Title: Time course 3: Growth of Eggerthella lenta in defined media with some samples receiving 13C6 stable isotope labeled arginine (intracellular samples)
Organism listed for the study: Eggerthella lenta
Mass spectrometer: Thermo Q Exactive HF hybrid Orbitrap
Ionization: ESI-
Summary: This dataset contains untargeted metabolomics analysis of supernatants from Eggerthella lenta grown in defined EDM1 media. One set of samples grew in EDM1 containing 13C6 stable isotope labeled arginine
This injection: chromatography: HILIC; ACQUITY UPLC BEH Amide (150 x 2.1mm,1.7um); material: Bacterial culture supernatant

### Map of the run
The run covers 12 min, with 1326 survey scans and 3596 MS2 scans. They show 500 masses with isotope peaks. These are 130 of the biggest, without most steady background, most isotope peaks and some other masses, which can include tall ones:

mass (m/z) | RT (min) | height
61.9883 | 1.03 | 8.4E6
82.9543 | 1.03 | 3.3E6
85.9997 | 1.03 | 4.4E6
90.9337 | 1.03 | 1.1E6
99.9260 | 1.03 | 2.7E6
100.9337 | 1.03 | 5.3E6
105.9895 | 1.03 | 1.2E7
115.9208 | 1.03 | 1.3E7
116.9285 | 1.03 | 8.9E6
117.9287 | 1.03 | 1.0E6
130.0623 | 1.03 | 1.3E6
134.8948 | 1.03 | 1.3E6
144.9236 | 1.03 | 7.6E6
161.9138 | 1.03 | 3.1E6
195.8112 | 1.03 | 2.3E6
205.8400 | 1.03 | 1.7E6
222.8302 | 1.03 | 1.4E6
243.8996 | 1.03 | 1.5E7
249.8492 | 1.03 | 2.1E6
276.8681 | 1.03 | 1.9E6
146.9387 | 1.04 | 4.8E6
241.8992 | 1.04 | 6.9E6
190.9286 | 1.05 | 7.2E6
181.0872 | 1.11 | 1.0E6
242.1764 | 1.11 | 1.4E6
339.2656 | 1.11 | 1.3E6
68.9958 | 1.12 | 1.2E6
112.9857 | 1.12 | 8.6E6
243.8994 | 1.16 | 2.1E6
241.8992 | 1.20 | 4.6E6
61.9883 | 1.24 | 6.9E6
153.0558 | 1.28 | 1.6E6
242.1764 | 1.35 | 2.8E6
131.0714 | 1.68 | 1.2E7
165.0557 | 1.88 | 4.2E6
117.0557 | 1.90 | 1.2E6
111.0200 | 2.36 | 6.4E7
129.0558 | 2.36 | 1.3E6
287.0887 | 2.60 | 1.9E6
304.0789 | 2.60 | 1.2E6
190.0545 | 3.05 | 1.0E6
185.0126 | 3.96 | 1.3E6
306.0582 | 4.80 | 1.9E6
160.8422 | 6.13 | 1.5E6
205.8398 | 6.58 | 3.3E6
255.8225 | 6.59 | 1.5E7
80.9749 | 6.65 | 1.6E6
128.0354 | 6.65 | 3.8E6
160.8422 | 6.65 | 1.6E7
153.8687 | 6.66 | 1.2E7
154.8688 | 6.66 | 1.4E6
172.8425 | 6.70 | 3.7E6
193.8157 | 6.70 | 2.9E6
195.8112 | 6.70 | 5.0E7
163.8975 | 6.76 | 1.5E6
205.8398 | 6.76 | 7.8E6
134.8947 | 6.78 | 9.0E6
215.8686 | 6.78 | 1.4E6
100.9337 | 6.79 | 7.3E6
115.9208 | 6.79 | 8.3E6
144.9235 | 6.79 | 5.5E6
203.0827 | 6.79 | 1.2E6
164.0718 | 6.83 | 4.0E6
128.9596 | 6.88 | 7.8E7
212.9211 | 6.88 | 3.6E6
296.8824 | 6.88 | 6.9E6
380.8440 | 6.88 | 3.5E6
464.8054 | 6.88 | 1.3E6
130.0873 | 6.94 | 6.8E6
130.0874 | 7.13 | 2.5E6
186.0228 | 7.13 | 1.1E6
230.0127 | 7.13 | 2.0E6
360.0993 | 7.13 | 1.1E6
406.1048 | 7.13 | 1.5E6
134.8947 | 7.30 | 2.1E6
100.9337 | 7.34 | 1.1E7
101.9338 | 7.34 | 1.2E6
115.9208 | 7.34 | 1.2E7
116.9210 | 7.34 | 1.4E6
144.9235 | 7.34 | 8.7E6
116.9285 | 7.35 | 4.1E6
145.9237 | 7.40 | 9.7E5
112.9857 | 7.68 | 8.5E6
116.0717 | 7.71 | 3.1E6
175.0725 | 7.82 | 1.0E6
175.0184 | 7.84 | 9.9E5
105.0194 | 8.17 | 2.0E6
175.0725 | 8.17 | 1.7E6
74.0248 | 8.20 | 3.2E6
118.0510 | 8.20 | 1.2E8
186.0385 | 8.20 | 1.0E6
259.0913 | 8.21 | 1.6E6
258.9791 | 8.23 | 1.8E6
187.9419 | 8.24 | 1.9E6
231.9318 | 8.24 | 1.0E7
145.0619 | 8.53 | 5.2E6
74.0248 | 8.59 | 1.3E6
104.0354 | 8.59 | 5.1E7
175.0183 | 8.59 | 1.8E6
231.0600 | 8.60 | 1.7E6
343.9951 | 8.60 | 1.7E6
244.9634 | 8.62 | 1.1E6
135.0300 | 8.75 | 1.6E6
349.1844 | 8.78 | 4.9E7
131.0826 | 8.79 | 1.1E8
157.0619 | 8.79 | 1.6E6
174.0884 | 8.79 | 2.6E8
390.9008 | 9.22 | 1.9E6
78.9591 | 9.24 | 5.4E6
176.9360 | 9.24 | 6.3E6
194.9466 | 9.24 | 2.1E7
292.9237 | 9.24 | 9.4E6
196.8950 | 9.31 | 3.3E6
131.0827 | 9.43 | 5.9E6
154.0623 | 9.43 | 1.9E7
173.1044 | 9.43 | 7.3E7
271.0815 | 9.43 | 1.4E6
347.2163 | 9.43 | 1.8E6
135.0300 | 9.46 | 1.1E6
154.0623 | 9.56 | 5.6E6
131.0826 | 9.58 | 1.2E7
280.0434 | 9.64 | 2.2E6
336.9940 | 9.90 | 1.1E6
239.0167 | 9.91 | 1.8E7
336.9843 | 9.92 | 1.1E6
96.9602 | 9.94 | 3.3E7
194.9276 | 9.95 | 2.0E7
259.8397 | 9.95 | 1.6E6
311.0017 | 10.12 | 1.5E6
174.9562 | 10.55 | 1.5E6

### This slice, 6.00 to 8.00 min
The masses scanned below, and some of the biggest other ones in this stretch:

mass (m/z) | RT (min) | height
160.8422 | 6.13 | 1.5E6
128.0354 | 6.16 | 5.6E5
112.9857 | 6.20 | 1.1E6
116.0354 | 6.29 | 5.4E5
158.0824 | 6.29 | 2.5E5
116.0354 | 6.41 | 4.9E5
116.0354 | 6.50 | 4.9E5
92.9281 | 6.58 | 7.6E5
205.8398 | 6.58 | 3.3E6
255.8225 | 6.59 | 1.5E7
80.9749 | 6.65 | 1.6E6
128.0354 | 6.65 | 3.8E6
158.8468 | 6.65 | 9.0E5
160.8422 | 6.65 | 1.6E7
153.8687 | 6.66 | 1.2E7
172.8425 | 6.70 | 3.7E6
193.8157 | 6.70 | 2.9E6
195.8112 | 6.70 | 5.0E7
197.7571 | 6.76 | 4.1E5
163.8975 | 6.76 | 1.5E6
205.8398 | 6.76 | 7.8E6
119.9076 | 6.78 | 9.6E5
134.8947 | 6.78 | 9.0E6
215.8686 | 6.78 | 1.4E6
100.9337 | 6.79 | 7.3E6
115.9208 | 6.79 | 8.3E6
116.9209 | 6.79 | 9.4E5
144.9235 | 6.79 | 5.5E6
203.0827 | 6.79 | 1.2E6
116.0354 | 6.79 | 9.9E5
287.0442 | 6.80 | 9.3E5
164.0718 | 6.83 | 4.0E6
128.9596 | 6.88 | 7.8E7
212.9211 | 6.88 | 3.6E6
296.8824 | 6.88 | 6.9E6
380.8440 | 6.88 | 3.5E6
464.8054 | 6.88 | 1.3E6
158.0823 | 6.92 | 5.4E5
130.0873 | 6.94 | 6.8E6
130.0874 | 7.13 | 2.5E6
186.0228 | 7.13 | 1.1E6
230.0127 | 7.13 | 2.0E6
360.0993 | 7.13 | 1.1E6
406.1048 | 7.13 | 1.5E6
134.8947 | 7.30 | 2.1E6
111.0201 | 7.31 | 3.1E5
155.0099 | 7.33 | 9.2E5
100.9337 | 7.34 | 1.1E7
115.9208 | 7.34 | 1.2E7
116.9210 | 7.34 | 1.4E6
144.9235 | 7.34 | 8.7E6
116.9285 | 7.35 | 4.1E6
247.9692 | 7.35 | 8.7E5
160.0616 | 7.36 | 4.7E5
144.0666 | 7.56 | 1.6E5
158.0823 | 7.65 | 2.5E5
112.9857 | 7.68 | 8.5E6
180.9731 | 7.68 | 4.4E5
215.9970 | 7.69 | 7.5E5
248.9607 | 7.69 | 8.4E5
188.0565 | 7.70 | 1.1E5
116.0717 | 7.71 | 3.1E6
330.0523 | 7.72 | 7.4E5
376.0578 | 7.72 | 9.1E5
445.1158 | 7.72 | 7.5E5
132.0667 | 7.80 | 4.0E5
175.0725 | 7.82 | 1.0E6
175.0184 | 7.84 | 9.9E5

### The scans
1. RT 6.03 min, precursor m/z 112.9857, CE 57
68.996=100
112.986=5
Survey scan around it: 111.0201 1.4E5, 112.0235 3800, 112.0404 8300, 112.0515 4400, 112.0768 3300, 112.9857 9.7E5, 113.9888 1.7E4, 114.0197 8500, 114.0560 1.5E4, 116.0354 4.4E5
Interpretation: [M-H]- of C2HF3O2, probably Trifluoroacetic acid, O=C(O)C(F)(F)F. This scan alone may not settle the call. Confidence 0.76.
Peaks:
- 68.996 CF3- loss of CO2
- 112.986 C2F3O2- precursor
Possible structures for C2HF3O2 [M-H]- (probability):
- 0.76 Trifluoroacetic acid, O=C(O)C(F)(F)F
- 0.24 other

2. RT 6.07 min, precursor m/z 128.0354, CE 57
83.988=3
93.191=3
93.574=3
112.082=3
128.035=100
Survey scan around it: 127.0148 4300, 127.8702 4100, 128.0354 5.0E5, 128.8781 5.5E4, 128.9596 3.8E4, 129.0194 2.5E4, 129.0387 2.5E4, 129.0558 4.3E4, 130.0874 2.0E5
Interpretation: The ion is C5H6NO3-. This scan alone may not settle the call.

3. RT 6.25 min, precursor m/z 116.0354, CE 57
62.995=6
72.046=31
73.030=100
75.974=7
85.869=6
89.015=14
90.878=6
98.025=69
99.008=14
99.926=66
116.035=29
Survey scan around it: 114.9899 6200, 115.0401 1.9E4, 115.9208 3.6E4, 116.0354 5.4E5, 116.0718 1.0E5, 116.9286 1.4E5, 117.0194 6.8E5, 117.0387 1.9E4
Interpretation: The ion is C4H6NO3-. Confidence 1.00.
Peaks:
- 72.046 C3H6NO- loss of CO2
- 73.030 C3H5O2- loss of HNCO
- 98.025 C4H4NO2- loss of H2O
- 99.008 C4H3O3- loss of NH3
- 116.035 C4H6NO3- precursor

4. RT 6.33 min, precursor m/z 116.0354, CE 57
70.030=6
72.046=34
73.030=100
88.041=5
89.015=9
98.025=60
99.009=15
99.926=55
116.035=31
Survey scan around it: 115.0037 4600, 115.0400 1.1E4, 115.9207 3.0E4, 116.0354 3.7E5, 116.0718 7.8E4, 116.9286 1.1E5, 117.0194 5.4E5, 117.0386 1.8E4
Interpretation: The ion is C4H6NO3-. Confidence 1.00.
Peaks:
- 70.030 C3H4NO- loss of CH2O2
- 72.046 C3H6NO- loss of CO2
- 73.030 C3H5O2- loss of HNCO
- 88.041 C3H6NO2- loss of CO
- 98.025 C4H4NO2- loss of H2O
- 99.009 C4H3O3- loss of NH3
- 116.035 C4H6NO3- precursor

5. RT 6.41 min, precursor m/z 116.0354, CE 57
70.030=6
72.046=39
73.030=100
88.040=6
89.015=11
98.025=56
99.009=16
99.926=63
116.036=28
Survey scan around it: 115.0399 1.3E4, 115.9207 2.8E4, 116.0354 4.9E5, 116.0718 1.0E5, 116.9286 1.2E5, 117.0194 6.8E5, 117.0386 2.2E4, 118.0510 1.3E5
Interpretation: The ion is C4H6NO3-. Confidence 1.00.
Peaks:
- 70.030 C3H4NO- loss of CH2O2
- 72.046 C3H6NO- loss of CO2
- 73.030 C3H5O2- loss of HNCO
- 88.040 C3H6NO2- loss of CO
- 98.025 C4H4NO2- loss of H2O
- 99.009 C4H3O3- loss of NH3
- 116.036 C4H6NO3- precursor

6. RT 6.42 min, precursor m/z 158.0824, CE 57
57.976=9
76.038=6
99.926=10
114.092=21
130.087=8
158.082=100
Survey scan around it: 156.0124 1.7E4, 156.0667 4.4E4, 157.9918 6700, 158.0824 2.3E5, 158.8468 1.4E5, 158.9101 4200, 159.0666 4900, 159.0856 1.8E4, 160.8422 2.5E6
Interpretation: Likely formula C7H13NO3 ([M-H]-, ion C7H12NO3-). Confidence 0.99.
Peaks:
- 114.092 C6H12NO- loss of CO2
- 130.087 C6H12NO2- loss of CO
- 158.082 C7H12NO3- precursor
Possible structures for C7H13NO3 [M-H]- (probability):
- 0.13 3-amino-5-methyl-2-oxohexanoic acid, CC(C)CC(N)C(=O)C(=O)O
- 0.09 2-formamido-4-methylpentanoic acid, CC(C)CC(NC=O)C(=O)O
- 0.05 2-(2-methylbutylamino)-2-oxoacetic acid, CCC(C)CNC(=O)C(=O)O
- 0.04 3-amino-4-methyl-2-oxohexanoic acid, CCC(C)C(N)C(=O)C(=O)O
- 0.04 2-formamido-3-methylpentanoic acid, CCC(C)C(NC=O)C(=O)O
- 0.65 other

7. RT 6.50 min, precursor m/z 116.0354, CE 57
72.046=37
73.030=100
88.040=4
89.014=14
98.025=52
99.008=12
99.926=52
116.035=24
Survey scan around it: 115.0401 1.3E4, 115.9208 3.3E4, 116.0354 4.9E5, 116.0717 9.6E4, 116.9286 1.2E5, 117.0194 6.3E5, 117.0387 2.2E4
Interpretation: The ion is C4H6NO3-. Confidence 1.00.
Peaks:
- 72.046 C3H6NO- loss of CO2
- 73.030 C3H5O2- loss of HNCO
- 88.040 C3H6NO2- loss of CO
- 98.025 C4H4NO2- loss of H2O
- 99.008 C4H3O3- loss of NH3
- 116.035 C4H6NO3- precursor

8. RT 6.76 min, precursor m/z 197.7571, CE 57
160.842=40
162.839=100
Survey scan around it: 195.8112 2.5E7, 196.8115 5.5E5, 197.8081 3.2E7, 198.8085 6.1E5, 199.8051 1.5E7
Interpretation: Reads as inorganic or metal-containing ion. Confidence 0.80. The spectrum may be mixed.

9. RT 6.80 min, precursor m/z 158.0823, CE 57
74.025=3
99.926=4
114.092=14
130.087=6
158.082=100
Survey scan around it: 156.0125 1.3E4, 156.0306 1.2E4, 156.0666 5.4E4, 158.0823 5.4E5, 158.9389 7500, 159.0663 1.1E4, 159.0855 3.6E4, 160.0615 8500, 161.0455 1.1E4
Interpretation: Likely formula C7H13NO3 ([M-H]-, ion C7H12NO3-). Confidence 0.98.
Peaks:
- 74.025 C2H4NO2- loss of C5H8O
- 114.092 C6H12NO- loss of CO2
- 130.087 C6H12NO2- loss of CO
- 158.082 C7H12NO3- precursor
Possible structures for C7H13NO3 [M-H]- (probability):
- 0.09 3-amino-5-methyl-2-oxohexanoic acid, CC(C)CC(N)C(=O)C(=O)O
- 0.09 2-formamido-4-methylpentanoic acid, CC(C)CC(NC=O)C(=O)O
- 0.06 2-formamido-3-methylpentanoic acid, CCC(C)C(NC=O)C(=O)O
- 0.05 3-amino-4-methyl-2-oxohexanoic acid, CCC(C)C(N)C(=O)C(=O)O
- 0.05 2-(2-methylbutylamino)-2-oxoacetic acid, CCC(C)CNC(=O)C(=O)O
- 0.66 other

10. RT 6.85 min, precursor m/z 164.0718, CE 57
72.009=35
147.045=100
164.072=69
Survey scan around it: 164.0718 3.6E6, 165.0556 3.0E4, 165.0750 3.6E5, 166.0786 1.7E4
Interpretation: The ion is C9H10NO2-. Confidence 1.00. Likely class: Carboxylic acids and derivatives.
Peaks:
- 72.009 C2H2NO2- loss of C7H8
- 147.045 C9H7O2- loss of NH3
- 164.072 C9H10NO2- precursor

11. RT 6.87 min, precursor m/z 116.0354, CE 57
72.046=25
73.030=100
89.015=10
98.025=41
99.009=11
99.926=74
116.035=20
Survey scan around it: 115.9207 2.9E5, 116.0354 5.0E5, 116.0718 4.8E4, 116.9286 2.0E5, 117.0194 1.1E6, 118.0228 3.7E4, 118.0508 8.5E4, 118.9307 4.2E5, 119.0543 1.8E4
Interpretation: The ion is C4H6NO3-. Confidence 1.00.
Peaks:
- 72.046 C3H6NO- loss of CO2
- 73.030 C3H5O2- loss of HNCO
- 98.025 C4H4NO2- loss of H2O
- 99.009 C4H3O3- loss of NH3
- 116.035 C4H6NO3- precursor

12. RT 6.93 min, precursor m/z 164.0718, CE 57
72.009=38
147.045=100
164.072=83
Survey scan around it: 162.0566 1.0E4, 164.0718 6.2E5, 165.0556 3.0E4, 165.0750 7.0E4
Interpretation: Best structure, with high confidence: Phenylalanine, NC(Cc1ccccc1)C(=O)O (C9H11NO2, [M-H]-). Confidence 0.97. Likely class: Carboxylic acids and derivatives.
Peaks:
- 72.009 C2H2NO2- loss of C7H8
- 147.045 C9H7O2- loss of NH3
- 164.072 C9H10NO2- precursor
Possible structures for C9H11NO2 [M-H]- (probability):
- 0.97 Phenylalanine, NC(Cc1ccccc1)C(=O)O
- 0.03 other

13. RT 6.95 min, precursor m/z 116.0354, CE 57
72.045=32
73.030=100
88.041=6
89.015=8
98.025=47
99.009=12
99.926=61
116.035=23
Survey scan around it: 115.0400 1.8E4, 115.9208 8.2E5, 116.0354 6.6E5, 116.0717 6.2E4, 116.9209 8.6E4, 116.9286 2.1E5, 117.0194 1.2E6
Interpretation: The ion is C4H6NO3-. Confidence 1.00.
Peaks:
- 72.045 C3H6NO- loss of CO2
- 73.030 C3H5O2- loss of HNCO
- 88.041 C3H6NO2- loss of CO
- 98.025 C4H4NO2- loss of H2O
- 99.009 C4H3O3- loss of NH3
- 116.035 C4H6NO3- precursor

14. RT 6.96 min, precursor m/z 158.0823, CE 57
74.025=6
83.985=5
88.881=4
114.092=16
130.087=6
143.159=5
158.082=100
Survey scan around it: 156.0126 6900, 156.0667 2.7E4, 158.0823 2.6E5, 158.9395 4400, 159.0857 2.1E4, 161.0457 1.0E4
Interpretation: Likely formula C7H13NO3 ([M-H]-, ion C7H12NO3-). Confidence 0.95. Likely class: Carboxylic acids and derivatives.
Peaks:
- 74.025 C2H4NO2- loss of C5H8O
- 83.985 C3O3-•
- 114.092 C6H12NO- loss of CO2
- 130.087 C6H12NO2- loss of CO
- 158.082 C7H12NO3- precursor

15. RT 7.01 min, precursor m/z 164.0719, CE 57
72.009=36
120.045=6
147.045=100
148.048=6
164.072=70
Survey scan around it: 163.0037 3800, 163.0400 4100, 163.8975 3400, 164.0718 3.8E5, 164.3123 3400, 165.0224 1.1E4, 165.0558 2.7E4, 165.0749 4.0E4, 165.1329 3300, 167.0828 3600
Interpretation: Best structure, with high confidence: Phenylalanine, NC(Cc1ccccc1)C(=O)O (C9H11NO2, [M-H]-). Confidence 0.96. Likely class: Carboxylic acids and derivatives.
Peaks:
- 72.009 C2H2NO2- loss of C7H8
- 120.045 C7H6NO- loss of C2H4O
- 147.045 C9H7O2- loss of NH3
- 164.072 C9H10NO2- precursor
Possible structures for C9H11NO2 [M-H]- (probability):
- 0.96 Phenylalanine, NC(Cc1ccccc1)C(=O)O
- 0.04 other

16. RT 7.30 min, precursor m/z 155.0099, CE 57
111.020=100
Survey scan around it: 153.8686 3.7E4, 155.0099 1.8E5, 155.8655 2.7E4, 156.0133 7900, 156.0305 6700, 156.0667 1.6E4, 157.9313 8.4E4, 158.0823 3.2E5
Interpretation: Likely formula C5H4N2O4 ([M-H]-, ion C5H3N2O4-). Confidence 0.98.
Peaks:
- 111.020 C4H3N2O2- loss of CO2
Possible structures for C5H4N2O4 [M-H]- (probability):
- 0.16 Orotic acid, O=C(O)c1cc(O)nc(O)n1
- 0.84 other

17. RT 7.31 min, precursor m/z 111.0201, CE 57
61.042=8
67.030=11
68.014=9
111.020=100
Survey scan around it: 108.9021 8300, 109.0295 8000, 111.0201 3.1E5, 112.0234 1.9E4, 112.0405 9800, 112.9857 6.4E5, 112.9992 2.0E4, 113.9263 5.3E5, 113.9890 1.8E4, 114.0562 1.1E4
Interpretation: Likely formula C4H4N2O2 ([M-H]-, ion C4H3N2O2-). Confidence 0.96.
Peaks:
- 67.030 C3H3N2- loss of CO2
- 68.014 C3H2NO- loss of HNCO
- 111.020 C4H3N2O2- precursor
Possible structures for C4H4N2O2 [M-H]- (probability):
- 0.19 Uracil, O=c1cc[nH]c(=O)[nH]1
- 0.03 Cellocidin, NC(=O)C#CC(N)=O
- 0.03 3,4-diiminooxolan-2-one, N=C1COC(=O)C1=N
- 0.75 other

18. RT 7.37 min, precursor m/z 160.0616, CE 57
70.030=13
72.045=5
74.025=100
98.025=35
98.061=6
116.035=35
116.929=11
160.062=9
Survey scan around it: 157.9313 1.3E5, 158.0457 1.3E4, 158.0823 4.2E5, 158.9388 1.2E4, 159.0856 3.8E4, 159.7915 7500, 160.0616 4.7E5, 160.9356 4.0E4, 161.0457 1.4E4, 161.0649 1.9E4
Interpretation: [M-H]- of C6H11NO4; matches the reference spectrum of CC(=O)NC(C(=O)O)C(C)O.
Peaks:
- 70.030 C3H4NO- loss of C3H6O3
- 72.045 C3H6NO- loss of C3H4O3
- 74.025 C2H4NO2- glycinate
- 98.025 C4H4NO2- loss of C2H6O2
- 116.035 C4H6NO3- loss of C2H4O
- 160.062 C6H10NO4- precursor

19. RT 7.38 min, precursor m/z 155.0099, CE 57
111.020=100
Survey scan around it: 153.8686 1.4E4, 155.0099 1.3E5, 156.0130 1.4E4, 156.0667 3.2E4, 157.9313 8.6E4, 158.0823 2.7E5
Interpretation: Likely formula C5H4N2O4 ([M-H]-, ion C5H3N2O4-). Confidence 0.98.
Peaks:
- 111.020 C4H3N2O2- loss of CO2
Possible structures for C5H4N2O4 [M-H]- (probability):
- 0.36 Orotic acid, O=C(O)c1cc(O)nc(O)n1
- 0.06 2,4-dihydroxypyrimidine-5-carboxylic acid, O=C(O)c1c[nH]c(=O)[nH]c1=O
- 0.03 1H-pyrazole-3,5-dicarboxylic acid, O=C(O)c1cc(C(=O)O)[nH]n1
- 0.55 other

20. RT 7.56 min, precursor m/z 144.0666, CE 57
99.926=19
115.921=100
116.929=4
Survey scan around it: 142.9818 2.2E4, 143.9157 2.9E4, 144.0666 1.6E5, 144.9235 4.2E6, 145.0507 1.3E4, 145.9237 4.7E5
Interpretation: Tentative composition C6H10NO3-. Possibly formed in the source. Some main peaks are unassigned, so the spectrum may be mixed.

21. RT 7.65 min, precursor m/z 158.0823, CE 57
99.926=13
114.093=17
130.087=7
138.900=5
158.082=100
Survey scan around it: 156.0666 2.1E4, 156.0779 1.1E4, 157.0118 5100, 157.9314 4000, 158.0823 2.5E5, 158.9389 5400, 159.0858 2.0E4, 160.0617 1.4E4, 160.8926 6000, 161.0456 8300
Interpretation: Likely formula C7H13NO3 ([M-H]-, ion C7H12NO3-). Confidence 0.98.
Peaks:
- 114.093 C6H12NO- loss of CO2
- 130.087 C6H12NO2- loss of CO
- 158.082 C7H12NO3- precursor
Possible structures for C7H13NO3 [M-H]- (probability):
- 0.09 3-amino-5-methyl-2-oxohexanoic acid, CC(C)CC(N)C(=O)C(=O)O
- 0.09 2-formamido-4-methylpentanoic acid, CC(C)CC(NC=O)C(=O)O
- 0.06 2-formamido-3-methylpentanoic acid, CCC(C)C(NC=O)C(=O)O
- 0.05 3-amino-4-methyl-2-oxohexanoic acid, CCC(C)C(N)C(=O)C(=O)O
- 0.05 2-(2-methylbutylamino)-2-oxoacetic acid, CCC(C)CNC(=O)C(=O)O
- 0.66 other

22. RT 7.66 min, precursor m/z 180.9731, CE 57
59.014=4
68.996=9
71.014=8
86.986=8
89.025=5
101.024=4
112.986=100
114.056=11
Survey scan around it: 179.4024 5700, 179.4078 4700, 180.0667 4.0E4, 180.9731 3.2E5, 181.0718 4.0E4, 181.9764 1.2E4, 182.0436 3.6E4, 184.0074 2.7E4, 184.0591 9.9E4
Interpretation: Likely formula C2HF3O2 ([M-H+HCOONa]-, ion C3HF3NaO4-). Confidence 0.92. Likely class: Carboxylic acids and derivatives. This ion alone may not settle the call.
Peaks:
- 68.996 CF3- loss of C2HNaO4
- 86.986 CHFNaO2- loss of C2F2O2
- 112.986 C2F3O2- loss of CHNaO2

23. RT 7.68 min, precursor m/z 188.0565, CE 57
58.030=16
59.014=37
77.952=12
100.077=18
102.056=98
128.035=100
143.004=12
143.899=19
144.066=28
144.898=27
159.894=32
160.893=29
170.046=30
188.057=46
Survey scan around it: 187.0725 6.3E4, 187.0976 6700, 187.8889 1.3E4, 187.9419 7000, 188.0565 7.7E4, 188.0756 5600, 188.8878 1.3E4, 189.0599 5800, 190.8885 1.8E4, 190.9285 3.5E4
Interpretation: [M-H]- of C7H11NO5. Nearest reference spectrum N-acetyl-dl-glutamic acid, CC(=O)NC(CCC(=O)O)C(=O)O; the fit is partial, so an isomer is as likely. (Carboxylic acids and derivatives).
Peaks:
- 58.030 C2H4NO- loss of C5H6O4
- 59.014 C2H3O2- loss of C5H7NO3
- 100.077 C5H10NO- loss of C2O4
- 102.056 C4H8NO2- loss of C3H2O3
- 128.035 C5H6NO3- loss of C2H4O2
- 144.066 C6H10NO3- loss of CO2
- 170.046 C7H8NO4- loss of H2O
- 188.057 C7H10NO5- precursor

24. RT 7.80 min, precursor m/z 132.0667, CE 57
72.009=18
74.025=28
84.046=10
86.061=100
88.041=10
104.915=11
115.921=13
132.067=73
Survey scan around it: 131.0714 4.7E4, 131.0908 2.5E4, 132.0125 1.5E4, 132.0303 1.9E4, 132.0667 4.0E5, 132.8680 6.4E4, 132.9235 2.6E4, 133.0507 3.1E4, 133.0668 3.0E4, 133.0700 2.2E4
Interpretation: The ion is C5H10NO3-. Confidence 1.00. Likely class: Carboxylic acids and derivatives.
Peaks:
- 72.009 C2H2NO2- loss of C3H8O
- 74.025 C2H4NO2- loss of C3H6O
- 84.046 C4H6NO- loss of CH4O2
- 86.061 C4H8NO- loss of CH2O2
- 88.041 C3H6NO2- loss of C2H4O
- 132.067 C5H10NO3- precursor

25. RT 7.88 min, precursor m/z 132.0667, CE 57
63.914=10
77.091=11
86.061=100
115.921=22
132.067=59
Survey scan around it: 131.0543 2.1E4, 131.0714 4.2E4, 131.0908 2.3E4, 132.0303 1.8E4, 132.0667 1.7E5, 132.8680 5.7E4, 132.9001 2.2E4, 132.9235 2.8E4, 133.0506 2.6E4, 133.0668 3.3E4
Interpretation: The ion is C5H10NO3-. Confidence 0.98.
Peaks:
- 86.061 C4H8NO- loss of CH2O2
- 132.067 C5H10NO3- precursor

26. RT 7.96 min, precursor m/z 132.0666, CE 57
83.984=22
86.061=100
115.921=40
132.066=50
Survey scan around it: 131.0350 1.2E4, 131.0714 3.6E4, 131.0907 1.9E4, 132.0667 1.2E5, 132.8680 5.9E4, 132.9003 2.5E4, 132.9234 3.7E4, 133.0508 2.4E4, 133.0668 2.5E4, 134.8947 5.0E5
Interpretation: The ion is C5H10NO3-. Confidence 0.99.
Peaks:
- 86.061 C4H8NO- loss of CH2O2
- 132.066 C5H10NO3- precursor

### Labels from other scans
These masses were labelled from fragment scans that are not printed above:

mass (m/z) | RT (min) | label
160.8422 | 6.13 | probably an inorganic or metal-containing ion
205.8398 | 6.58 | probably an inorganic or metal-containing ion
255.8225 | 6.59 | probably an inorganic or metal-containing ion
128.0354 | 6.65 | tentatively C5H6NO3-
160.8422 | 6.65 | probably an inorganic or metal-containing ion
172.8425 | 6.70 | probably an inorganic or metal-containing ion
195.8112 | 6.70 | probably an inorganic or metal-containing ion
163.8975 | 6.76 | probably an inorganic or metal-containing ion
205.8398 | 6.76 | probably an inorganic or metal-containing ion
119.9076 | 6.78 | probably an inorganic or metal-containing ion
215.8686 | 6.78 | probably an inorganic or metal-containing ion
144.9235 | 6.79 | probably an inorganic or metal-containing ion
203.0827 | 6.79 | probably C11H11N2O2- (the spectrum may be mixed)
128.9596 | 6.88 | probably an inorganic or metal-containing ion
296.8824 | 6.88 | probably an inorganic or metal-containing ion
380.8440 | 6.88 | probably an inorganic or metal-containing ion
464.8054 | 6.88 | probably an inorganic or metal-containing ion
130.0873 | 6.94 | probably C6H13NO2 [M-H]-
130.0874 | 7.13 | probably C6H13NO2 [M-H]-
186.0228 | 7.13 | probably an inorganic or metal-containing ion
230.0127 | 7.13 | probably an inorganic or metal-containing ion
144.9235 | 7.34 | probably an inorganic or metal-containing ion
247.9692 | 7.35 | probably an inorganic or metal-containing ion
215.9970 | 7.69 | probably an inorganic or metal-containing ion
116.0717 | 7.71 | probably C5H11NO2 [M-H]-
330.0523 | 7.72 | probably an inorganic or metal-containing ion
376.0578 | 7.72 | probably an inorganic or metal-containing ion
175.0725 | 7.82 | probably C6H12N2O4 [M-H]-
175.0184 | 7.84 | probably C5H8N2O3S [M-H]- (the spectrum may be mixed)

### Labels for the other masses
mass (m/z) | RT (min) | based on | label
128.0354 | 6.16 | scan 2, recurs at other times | probably C5H6NO3- (perhaps background, or a peak's tail)
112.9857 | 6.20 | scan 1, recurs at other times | likely Trifluoroacetic acid, C2HF3O2 [M-H]-, usually a lab contaminant (perhaps background, or a peak's tail)
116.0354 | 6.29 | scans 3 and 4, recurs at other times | C4H6NO3- (perhaps background, or a peak's tail)
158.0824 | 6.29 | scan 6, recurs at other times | probably C7H13NO3 [M-H]- (perhaps background, or a peak's tail)
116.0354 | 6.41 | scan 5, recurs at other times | C4H6NO3- (perhaps background, or a peak's tail)
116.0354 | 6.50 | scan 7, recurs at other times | C4H6NO3- (perhaps background, or a peak's tail)
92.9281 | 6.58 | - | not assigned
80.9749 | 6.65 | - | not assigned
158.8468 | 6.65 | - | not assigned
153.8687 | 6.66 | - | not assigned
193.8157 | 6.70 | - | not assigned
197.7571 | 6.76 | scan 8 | probably an inorganic or metal-containing ion
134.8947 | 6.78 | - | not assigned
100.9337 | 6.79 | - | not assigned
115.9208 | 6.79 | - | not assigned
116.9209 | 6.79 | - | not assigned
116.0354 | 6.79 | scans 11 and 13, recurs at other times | C4H6NO3- (perhaps background, or a peak's tail)
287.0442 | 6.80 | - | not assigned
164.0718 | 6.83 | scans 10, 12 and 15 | Phenylalanine, C9H11NO2 [M-H]-
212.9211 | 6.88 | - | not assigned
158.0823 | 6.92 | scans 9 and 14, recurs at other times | probably C7H13NO3 [M-H]- (perhaps background, or a peak's tail)
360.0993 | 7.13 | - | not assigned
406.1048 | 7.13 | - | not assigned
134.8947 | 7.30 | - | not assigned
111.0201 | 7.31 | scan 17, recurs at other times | probably C4H4N2O2 [M-H]- (perhaps background, or a peak's tail)
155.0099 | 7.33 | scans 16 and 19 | probably C5H4N2O4 [M-H]-
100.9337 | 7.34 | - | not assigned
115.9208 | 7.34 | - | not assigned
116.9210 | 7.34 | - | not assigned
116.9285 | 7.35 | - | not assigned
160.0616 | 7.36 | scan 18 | putatively CC(=O)NC(C(=O)O)C(C)O, C6H11NO4 [M-H]-
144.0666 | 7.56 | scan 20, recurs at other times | tentatively C6H10NO3- (the spectrum may be mixed) (perhaps background, or a peak's tail)
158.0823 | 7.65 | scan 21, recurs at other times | probably C7H13NO3 [M-H]- (perhaps background, or a peak's tail)
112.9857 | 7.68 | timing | probably [M-H]- of the molecule that gives 180.9731 (C2HF3O2)
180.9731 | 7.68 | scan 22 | probably C2HF3O2 [M-H+HCOONa]-
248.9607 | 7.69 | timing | probably [2M+Na-2H]- of the molecule that gives 180.9731 (C2HF3O2)
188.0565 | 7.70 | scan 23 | tentatively N-acetyl-dl-glutamic acid or an isomer, C7H11NO5 [M-H]-
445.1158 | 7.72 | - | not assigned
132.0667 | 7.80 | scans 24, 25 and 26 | C5H10NO3-

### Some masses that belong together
- At 7.68 min, 3 masses probably come from one molecule, C2HF3O2: 180.9731 [M-H+HCOONa]-, 112.9857 [M-H]- and 248.9607 [2M+Na-2H]-.